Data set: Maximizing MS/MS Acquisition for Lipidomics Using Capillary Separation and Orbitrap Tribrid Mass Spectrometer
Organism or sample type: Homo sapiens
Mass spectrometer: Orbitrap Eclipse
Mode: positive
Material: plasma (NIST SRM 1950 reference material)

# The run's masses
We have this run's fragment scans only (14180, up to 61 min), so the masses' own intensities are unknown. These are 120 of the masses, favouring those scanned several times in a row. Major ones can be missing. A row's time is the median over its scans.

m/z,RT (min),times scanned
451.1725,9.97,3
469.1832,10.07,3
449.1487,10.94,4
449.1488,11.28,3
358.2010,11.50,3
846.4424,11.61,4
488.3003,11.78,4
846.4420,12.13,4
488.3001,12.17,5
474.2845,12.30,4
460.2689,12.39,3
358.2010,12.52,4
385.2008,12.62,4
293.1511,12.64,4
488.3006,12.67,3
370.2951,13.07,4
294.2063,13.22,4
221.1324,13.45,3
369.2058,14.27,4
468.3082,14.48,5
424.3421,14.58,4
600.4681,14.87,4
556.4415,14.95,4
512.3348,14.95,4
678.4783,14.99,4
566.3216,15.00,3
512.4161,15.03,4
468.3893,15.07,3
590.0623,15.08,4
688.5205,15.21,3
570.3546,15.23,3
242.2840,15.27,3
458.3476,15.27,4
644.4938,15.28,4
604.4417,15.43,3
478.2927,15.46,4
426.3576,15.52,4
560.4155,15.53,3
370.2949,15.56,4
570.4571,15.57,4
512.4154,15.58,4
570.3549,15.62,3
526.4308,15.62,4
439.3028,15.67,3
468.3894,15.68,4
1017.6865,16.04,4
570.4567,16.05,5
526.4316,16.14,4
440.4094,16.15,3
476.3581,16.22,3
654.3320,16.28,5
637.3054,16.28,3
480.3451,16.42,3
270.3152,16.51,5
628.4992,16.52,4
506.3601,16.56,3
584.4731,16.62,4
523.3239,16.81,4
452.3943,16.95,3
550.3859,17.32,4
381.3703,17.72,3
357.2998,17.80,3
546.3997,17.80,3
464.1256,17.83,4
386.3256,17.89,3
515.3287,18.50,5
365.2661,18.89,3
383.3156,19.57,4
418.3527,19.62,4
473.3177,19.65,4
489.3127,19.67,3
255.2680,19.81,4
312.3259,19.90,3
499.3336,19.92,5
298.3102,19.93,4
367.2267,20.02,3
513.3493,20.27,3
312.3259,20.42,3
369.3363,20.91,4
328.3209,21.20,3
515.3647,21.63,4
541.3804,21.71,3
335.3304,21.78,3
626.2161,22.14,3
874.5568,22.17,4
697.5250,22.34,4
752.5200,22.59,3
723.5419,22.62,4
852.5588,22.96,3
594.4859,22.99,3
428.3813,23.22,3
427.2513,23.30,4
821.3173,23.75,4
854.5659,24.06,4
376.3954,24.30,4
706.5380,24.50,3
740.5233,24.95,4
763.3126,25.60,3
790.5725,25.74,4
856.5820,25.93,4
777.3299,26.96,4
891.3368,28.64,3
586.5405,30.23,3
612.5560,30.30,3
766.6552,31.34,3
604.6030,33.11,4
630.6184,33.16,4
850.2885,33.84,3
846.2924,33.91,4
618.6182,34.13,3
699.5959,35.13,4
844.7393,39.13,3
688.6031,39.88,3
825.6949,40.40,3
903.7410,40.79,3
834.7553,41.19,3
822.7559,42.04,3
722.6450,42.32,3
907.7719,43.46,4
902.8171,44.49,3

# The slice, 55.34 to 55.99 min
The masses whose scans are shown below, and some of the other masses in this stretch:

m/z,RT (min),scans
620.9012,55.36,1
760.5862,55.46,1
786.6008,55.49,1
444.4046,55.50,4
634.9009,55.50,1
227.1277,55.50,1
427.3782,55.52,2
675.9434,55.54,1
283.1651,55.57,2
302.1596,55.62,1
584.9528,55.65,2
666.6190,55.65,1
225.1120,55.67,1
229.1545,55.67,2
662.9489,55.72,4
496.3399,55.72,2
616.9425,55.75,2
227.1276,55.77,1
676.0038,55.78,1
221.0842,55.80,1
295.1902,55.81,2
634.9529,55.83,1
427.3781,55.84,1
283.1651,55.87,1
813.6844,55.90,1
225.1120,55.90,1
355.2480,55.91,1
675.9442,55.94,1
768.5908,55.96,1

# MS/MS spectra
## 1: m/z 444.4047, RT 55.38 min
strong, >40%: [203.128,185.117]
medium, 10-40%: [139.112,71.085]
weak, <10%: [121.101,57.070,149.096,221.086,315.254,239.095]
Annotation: Likely formula C26H50O4 ([M+NH4]+, ion C26H54NO4+).
Peaks: m/z 203.128 C10H19O4+; m/z 185.117 C10H17O3+; m/z 139.112 C9H15O+; m/z 121.101 C9H13+; m/z 71.085 C5H11+; m/z 57.070 C4H9+
Chance of each structure for C26H50O4 [M+NH4]+: bis (2ethylhexyl) sebacate, CCCCC(CC)COC(=O)CCCCCCCCC(=O)OCC(CC)CCCC (0.22); Dioctyl sebacate, CCCCCCCCOC(=O)CCCCCCCCC(=O)OCCCCCCCC (0.08); other (0.70)

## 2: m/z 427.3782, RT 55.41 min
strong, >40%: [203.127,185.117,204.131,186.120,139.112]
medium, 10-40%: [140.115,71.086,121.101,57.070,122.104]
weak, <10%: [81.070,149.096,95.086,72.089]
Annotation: Likely formula C26H50O4 ([M+H]+, ion C26H51O4+). Class: Fatty Acyls.
Peaks: m/z 203.127 C10H19O4+; m/z 185.117 C10H17O3+; m/z 149.096 C10H13O+; m/z 139.112 C9H15O+; m/z 121.101 C9H13+; m/z 95.086 C7H11+; m/z 81.070 C6H9+; m/z 71.086 C5H11+; m/z 57.070 C4H9+
Chance of each structure for C26H50O4 [M+H]+: bis (2ethylhexyl) sebacate, CCCCC(CC)COC(=O)CCCCCCCCC(=O)OCC(CC)CCCC (0.10); Dioctyl sebacate, CCCCCCCCOC(=O)CCCCCCCCC(=O)OCCCCCCCC (0.10); bis(6-methylheptyl) decanedioate, CC(C)CCCCCOC(=O)CCCCCCCCC(=O)OCCCCCC(C)C (0.03); other (0.77)

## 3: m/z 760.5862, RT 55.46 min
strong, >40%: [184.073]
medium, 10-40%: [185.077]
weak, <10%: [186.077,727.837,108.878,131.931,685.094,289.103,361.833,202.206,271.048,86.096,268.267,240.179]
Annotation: PC 34:1, C42H82NO8P, [M+H]+; phosphatidylcholine by its class-specific fragments. Sum composition; the individual chains are not resolved.
Peaks: m/z 184.073 C5H15NO4P+

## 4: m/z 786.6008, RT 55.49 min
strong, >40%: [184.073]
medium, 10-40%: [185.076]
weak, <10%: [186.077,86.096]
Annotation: Level 3: PC 36:2 | C44H84NO8P | [M+H]+.
Peaks: m/z 184.073 C5H15NO4P+

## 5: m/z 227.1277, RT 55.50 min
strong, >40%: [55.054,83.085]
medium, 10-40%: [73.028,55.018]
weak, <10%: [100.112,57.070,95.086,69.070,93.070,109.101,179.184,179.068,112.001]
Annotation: Likely formula C12H18O4 ([M+H]+, ion C12H19O4+).
Peaks: m/z 95.086 C7H11+ loss of C5H8O4; m/z 83.085 C6H11+ loss of C6H8O4; m/z 73.028 C3H5O2+ loss of C9H14O2; m/z 57.070 C4H9+ loss of C8H10O4; m/z 55.054 C4H7+ loss of C8H12O4; m/z 55.018 C3H3O+ loss of C9H16O3
Chance of each structure for C12H18O4 [M+H]+: 1,6-Bis(acryloyloxy)hexane, C=CC(=O)OCCCCCCOC(=O)C=C (0.49); (3-methyl-5-prop-2-enoyloxypentyl) prop-2-enoate, C=CC(=O)OCCC(C)CCOC(=O)C=C (0.07); 2-prop-2-enoyloxyhexyl prop-2-enoate, C=CC(=O)OCC(CCCC)OC(=O)C=C (0.04); 5-prop-2-enoyloxyhexyl prop-2-enoate, C=CC(=O)OCCCCC(C)OC(=O)C=C (0.04); other (0.36)

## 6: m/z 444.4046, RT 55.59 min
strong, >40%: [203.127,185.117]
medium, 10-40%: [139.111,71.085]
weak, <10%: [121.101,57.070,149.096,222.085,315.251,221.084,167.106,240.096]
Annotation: Likely formula C26H50O4 ([M+NH4]+, ion C26H54NO4+). Class: Fatty Acyls.
Peaks: m/z 203.127 C10H19O4+; m/z 185.117 C10H17O3+; m/z 139.111 C9H15O+; m/z 121.101 C9H13+; m/z 71.085 C5H11+; m/z 57.070 C4H9+
Chance of each structure for C26H50O4 [M+NH4]+: bis (2ethylhexyl) sebacate, CCCCC(CC)COC(=O)CCCCCCCCC(=O)OCC(CC)CCCC (0.22); Dioctyl sebacate, CCCCCCCCOC(=O)CCCCCCCCC(=O)OCCCCCCCC (0.08); other (0.70)

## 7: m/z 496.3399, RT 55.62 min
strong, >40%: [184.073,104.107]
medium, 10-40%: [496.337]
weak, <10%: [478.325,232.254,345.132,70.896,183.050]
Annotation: LPC 16:0, C24H50NO7P, [M+H]+; lysophosphatidylcholine by its class-specific fragments.
Peaks: m/z 496.337 C24H51NO7P+ (precursor); m/z 184.073 C5H15NO4P+; m/z 104.107 C5H14NO+

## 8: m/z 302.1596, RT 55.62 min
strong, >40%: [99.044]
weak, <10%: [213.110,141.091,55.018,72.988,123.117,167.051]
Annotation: Likely formula C14H20O6 ([M+NH4]+, ion C14H24NO6+).
Peaks: m/z 141.091 C8H13O2+ loss of C6H11NO4; m/z 123.117 C9H15+ loss of C5H9NO6; m/z 99.044 C5H7O2+; m/z 55.018 C3H3O+

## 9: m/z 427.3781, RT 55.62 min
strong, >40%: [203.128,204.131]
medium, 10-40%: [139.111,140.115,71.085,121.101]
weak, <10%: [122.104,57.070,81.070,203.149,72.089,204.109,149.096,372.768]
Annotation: Likely formula C26H50O4 ([M+H]+, ion C26H51O4+). Class: Fatty Acyls.
Peaks: m/z 203.128 C10H19O4+; m/z 139.111 C9H15O+; m/z 121.101 C9H13+; m/z 81.070 C6H9+; m/z 71.085 C5H11+; m/z 57.070 C4H9+

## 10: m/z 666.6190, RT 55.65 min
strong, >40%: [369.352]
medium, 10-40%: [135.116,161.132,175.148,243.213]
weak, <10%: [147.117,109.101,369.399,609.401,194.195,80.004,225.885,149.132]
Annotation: Fragments are those of a cholesteryl ester. Mass fits CE 18:2, C45H76O2, as [M+NH4]+. The chain is known only by its carbons and double bonds.
Peaks: m/z 369.352 C27H45+; m/z 175.148 C13H19+; m/z 161.132 C12H17+; m/z 149.132 C11H17+; m/z 147.117 C11H15+; m/z 135.116 C10H15+; m/z 109.101 C8H13+

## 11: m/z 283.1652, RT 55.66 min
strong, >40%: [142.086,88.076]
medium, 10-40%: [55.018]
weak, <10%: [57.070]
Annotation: Tentative composition C14H23N2O4+.
Peaks: m/z 142.086 C7H12NO2+ loss of C7H11NO2; m/z 88.076 C4H10NO+ loss of C10H13NO3; m/z 55.018 C3H3O+

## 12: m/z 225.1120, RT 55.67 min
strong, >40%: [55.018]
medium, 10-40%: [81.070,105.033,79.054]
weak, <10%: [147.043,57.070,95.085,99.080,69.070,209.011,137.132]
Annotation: Ion formula C12H17O4+; adduct and structure open.
Peaks: m/z 147.043 C9H7O2+; m/z 105.033 C7H5O+ loss of C5H12O3; m/z 81.070 C6H9+ loss of C6H8O4; m/z 79.054 C6H7+ loss of C6H10O4; m/z 57.070 C4H9+ loss of C8H8O4; m/z 55.018 C3H3O+ loss of C9H14O3

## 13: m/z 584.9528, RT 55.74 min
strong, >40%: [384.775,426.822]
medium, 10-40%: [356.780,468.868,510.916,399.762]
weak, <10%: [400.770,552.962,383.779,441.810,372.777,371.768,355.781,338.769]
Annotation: Reads as inorganic or metal-containing ion.

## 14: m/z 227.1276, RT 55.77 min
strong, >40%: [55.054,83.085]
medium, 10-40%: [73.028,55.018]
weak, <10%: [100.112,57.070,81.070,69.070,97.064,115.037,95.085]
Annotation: Likely formula C12H18O4 ([M+H]+, ion C12H19O4+).
Peaks: m/z 83.085 C6H11+ loss of C6H8O4; m/z 81.070 C6H9+ loss of C6H10O4; m/z 73.028 C3H5O2+ loss of C9H14O2; m/z 57.070 C4H9+ loss of C8H10O4; m/z 55.054 C4H7+ loss of C8H12O4; m/z 55.018 C3H3O+ loss of C9H16O3
Chance of each structure for C12H18O4 [M+H]+: 1,6-Bis(acryloyloxy)hexane, C=CC(=O)OCCCCCCOC(=O)C=C (0.49); (3-methyl-5-prop-2-enoyloxypentyl) prop-2-enoate, C=CC(=O)OCCC(C)CCOC(=O)C=C (0.07); 2-prop-2-enoyloxyhexyl prop-2-enoate, C=CC(=O)OCC(CCCC)OC(=O)C=C (0.04); 5-prop-2-enoyloxyhexyl prop-2-enoate, C=CC(=O)OCCCCC(C)OC(=O)C=C (0.04); other (0.36)

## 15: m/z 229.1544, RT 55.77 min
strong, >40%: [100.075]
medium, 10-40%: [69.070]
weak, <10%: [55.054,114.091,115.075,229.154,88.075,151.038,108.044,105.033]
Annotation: Tentative composition C11H21N2O3+.
Peaks: m/z 229.154 C11H21N2O3+ (precursor); m/z 115.075 C6H11O2+ loss of C5H10N2O; m/z 114.091 C6H12NO+ loss of C5H9NO2; m/z 108.044 C6H6NO+; m/z 105.033 C7H5O+; m/z 100.075 C5H10NO+ loss of C6H11NO2; m/z 88.075 C4H10NO+ loss of C7H11NO2; m/z 69.070 C5H9+ loss of C6H12N2O3; m/z 55.054 C4H7+ loss of C7H14N2O3

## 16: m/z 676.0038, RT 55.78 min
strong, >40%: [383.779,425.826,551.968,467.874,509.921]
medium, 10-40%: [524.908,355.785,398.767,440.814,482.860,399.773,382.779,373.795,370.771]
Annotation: Reads as inorganic or metal-containing ion.

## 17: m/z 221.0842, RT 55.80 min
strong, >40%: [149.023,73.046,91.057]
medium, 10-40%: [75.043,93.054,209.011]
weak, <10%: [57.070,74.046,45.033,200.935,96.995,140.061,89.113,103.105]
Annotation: Low-mass fragments fit 57.070 C4H9+, 45.033 C2H5O+.

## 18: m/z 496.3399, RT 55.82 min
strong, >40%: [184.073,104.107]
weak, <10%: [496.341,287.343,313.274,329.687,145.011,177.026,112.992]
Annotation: [M+H]+ of LPC 16:0, C24H50NO7P (rule-based lipid annotation).
Peaks: m/z 496.341 C24H51NO7P+ (precursor); m/z 184.073 C5H15NO4P+; m/z 104.107 C5H14NO+

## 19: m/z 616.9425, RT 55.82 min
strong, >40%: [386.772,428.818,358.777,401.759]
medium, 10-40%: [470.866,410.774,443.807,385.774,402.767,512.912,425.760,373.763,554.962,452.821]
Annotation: Reads as inorganic or metal-containing ion.

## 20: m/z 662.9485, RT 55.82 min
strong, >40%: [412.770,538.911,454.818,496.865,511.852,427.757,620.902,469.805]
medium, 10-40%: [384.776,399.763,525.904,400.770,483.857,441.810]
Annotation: Reads as inorganic or metal-containing ion.

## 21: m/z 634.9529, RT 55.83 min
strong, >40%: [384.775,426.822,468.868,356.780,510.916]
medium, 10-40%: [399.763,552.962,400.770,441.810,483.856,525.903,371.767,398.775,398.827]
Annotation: Reads as inorganic or metal-containing ion.

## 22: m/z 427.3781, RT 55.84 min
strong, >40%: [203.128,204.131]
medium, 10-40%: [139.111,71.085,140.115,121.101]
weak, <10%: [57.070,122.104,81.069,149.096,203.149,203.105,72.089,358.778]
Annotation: Likely formula C26H50O4 ([M+H]+, ion C26H51O4+).
Peaks: m/z 203.128 C10H19O4+; m/z 139.111 C9H15O+; m/z 121.101 C9H13+; m/z 81.069 C6H9+; m/z 71.085 C5H11+; m/z 57.070 C4H9+

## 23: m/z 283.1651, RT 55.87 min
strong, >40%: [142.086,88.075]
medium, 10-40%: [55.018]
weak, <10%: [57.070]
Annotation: Tentative composition C14H23N2O4+.
Peaks: m/z 142.086 C7H12NO2+ loss of C7H11NO2; m/z 88.075 C4H10NO+ loss of C10H13NO3; m/z 55.018 C3H3O+

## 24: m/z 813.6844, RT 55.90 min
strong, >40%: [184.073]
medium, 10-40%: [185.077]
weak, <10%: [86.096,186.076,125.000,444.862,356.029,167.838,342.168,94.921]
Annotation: SM 42:2;O2, C47H93N2O6P, [M+H]+; sphingomyelin by its class-specific fragments.
Peaks: m/z 184.073 C5H15NO4P+; m/z 86.096 C5H12N+

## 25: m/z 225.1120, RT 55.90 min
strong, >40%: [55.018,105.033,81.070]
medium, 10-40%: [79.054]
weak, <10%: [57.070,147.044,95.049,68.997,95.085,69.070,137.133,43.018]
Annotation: Ion formula C12H17O4+; adduct and structure open.
Peaks: m/z 147.044 C9H7O2+; m/z 105.033 C7H5O+ loss of C5H12O3; m/z 95.049 C6H7O+ loss of C6H10O3; m/z 81.070 C6H9+ loss of C6H8O4; m/z 79.054 C6H7+ loss of C6H10O4; m/z 68.997 C3HO2+ loss of C9H16O2; m/z 57.070 C4H9+ loss of C8H8O4; m/z 55.018 C3H3O+ loss of C9H14O3

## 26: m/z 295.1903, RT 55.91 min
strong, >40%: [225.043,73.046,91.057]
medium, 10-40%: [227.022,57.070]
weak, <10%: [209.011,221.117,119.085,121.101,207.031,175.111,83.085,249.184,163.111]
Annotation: Reads as siloxane background ion.

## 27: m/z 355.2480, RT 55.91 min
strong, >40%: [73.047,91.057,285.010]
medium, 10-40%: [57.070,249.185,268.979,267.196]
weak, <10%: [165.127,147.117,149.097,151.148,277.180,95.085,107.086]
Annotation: Reads as siloxane background ion.

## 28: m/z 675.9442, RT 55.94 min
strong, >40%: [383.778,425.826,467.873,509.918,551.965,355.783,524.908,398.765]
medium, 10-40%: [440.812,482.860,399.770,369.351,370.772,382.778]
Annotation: Reads as inorganic or metal-containing ion.

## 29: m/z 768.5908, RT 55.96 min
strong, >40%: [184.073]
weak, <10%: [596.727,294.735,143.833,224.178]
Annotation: Level 3: PC O-36:4 | C44H82NO7P | [M+H]+.
Peaks: m/z 184.073 C5H15NO4P+

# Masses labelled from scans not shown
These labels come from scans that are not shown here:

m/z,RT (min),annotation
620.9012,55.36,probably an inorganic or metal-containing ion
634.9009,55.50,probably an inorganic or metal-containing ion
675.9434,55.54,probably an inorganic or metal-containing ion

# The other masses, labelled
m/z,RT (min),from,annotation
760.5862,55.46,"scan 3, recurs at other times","PC 34:1, C42H82NO8P [M+H]+ (perhaps background, or a peak's tail)"
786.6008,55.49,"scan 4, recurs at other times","PC 36:2, C44H84NO8P [M+H]+ (perhaps background, or a peak's tail)"
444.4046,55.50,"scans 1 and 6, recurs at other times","probably C26H50O4 [M+NH4]+ (perhaps background, or a peak's tail)"
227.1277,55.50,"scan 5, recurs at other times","probably C12H18O4 [M+H]+ (perhaps background, or a peak's tail)"
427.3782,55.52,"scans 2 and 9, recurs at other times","probably C26H50O4 [M+H]+ (perhaps background, or a peak's tail)"
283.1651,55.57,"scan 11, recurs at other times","tentatively C14H23N2O4+ (perhaps background, or a peak's tail)"
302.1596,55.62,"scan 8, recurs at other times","probably C14H20O6 [M+NH4]+ (perhaps background, or a peak's tail)"
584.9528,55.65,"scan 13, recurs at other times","probably an inorganic or metal-containing ion (perhaps background, or a peak's tail)"
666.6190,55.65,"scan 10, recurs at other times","CE 18:2, C45H76O2 [M+NH4]+ (perhaps background, or a peak's tail)"
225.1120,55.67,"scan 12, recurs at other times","C12H17O4+ (perhaps background, or a peak's tail)"
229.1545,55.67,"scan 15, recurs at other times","tentatively C11H21N2O3+ (perhaps background, or a peak's tail)"
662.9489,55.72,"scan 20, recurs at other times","probably an inorganic or metal-containing ion (perhaps background, or a peak's tail)"
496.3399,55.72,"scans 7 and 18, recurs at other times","LPC 16:0, C24H50NO7P [M+H]+ (perhaps background, or a peak's tail)"
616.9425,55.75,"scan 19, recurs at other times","probably an inorganic or metal-containing ion (perhaps background, or a peak's tail)"
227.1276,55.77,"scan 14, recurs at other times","probably C12H18O4 [M+H]+ (perhaps background, or a peak's tail)"
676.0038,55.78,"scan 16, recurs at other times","probably an inorganic or metal-containing ion (perhaps background, or a peak's tail)"
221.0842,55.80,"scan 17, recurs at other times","not assigned (perhaps background, or a peak's tail)"
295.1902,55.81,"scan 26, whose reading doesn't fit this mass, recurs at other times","not assigned (perhaps background, or a peak's tail)"
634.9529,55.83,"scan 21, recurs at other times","probably an inorganic or metal-containing ion (perhaps background, or a peak's tail)"
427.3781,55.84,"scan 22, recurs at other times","probably C26H50O4 [M+H]+ (perhaps background, or a peak's tail)"
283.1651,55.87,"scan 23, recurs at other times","tentatively C14H23N2O4+ (perhaps background, or a peak's tail)"
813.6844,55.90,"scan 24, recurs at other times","SM 42:2;O2, C47H93N2O6P [M+H]+ (perhaps background, or a peak's tail)"
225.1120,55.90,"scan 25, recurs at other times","C12H17O4+ (perhaps background, or a peak's tail)"
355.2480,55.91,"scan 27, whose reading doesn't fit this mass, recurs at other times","not assigned (perhaps background, or a peak's tail)"
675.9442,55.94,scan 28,probably an inorganic or metal-containing ion
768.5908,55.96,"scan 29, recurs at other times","PC O-36:4, C44H82NO7P [M+H]+ (perhaps background, or a peak's tail)"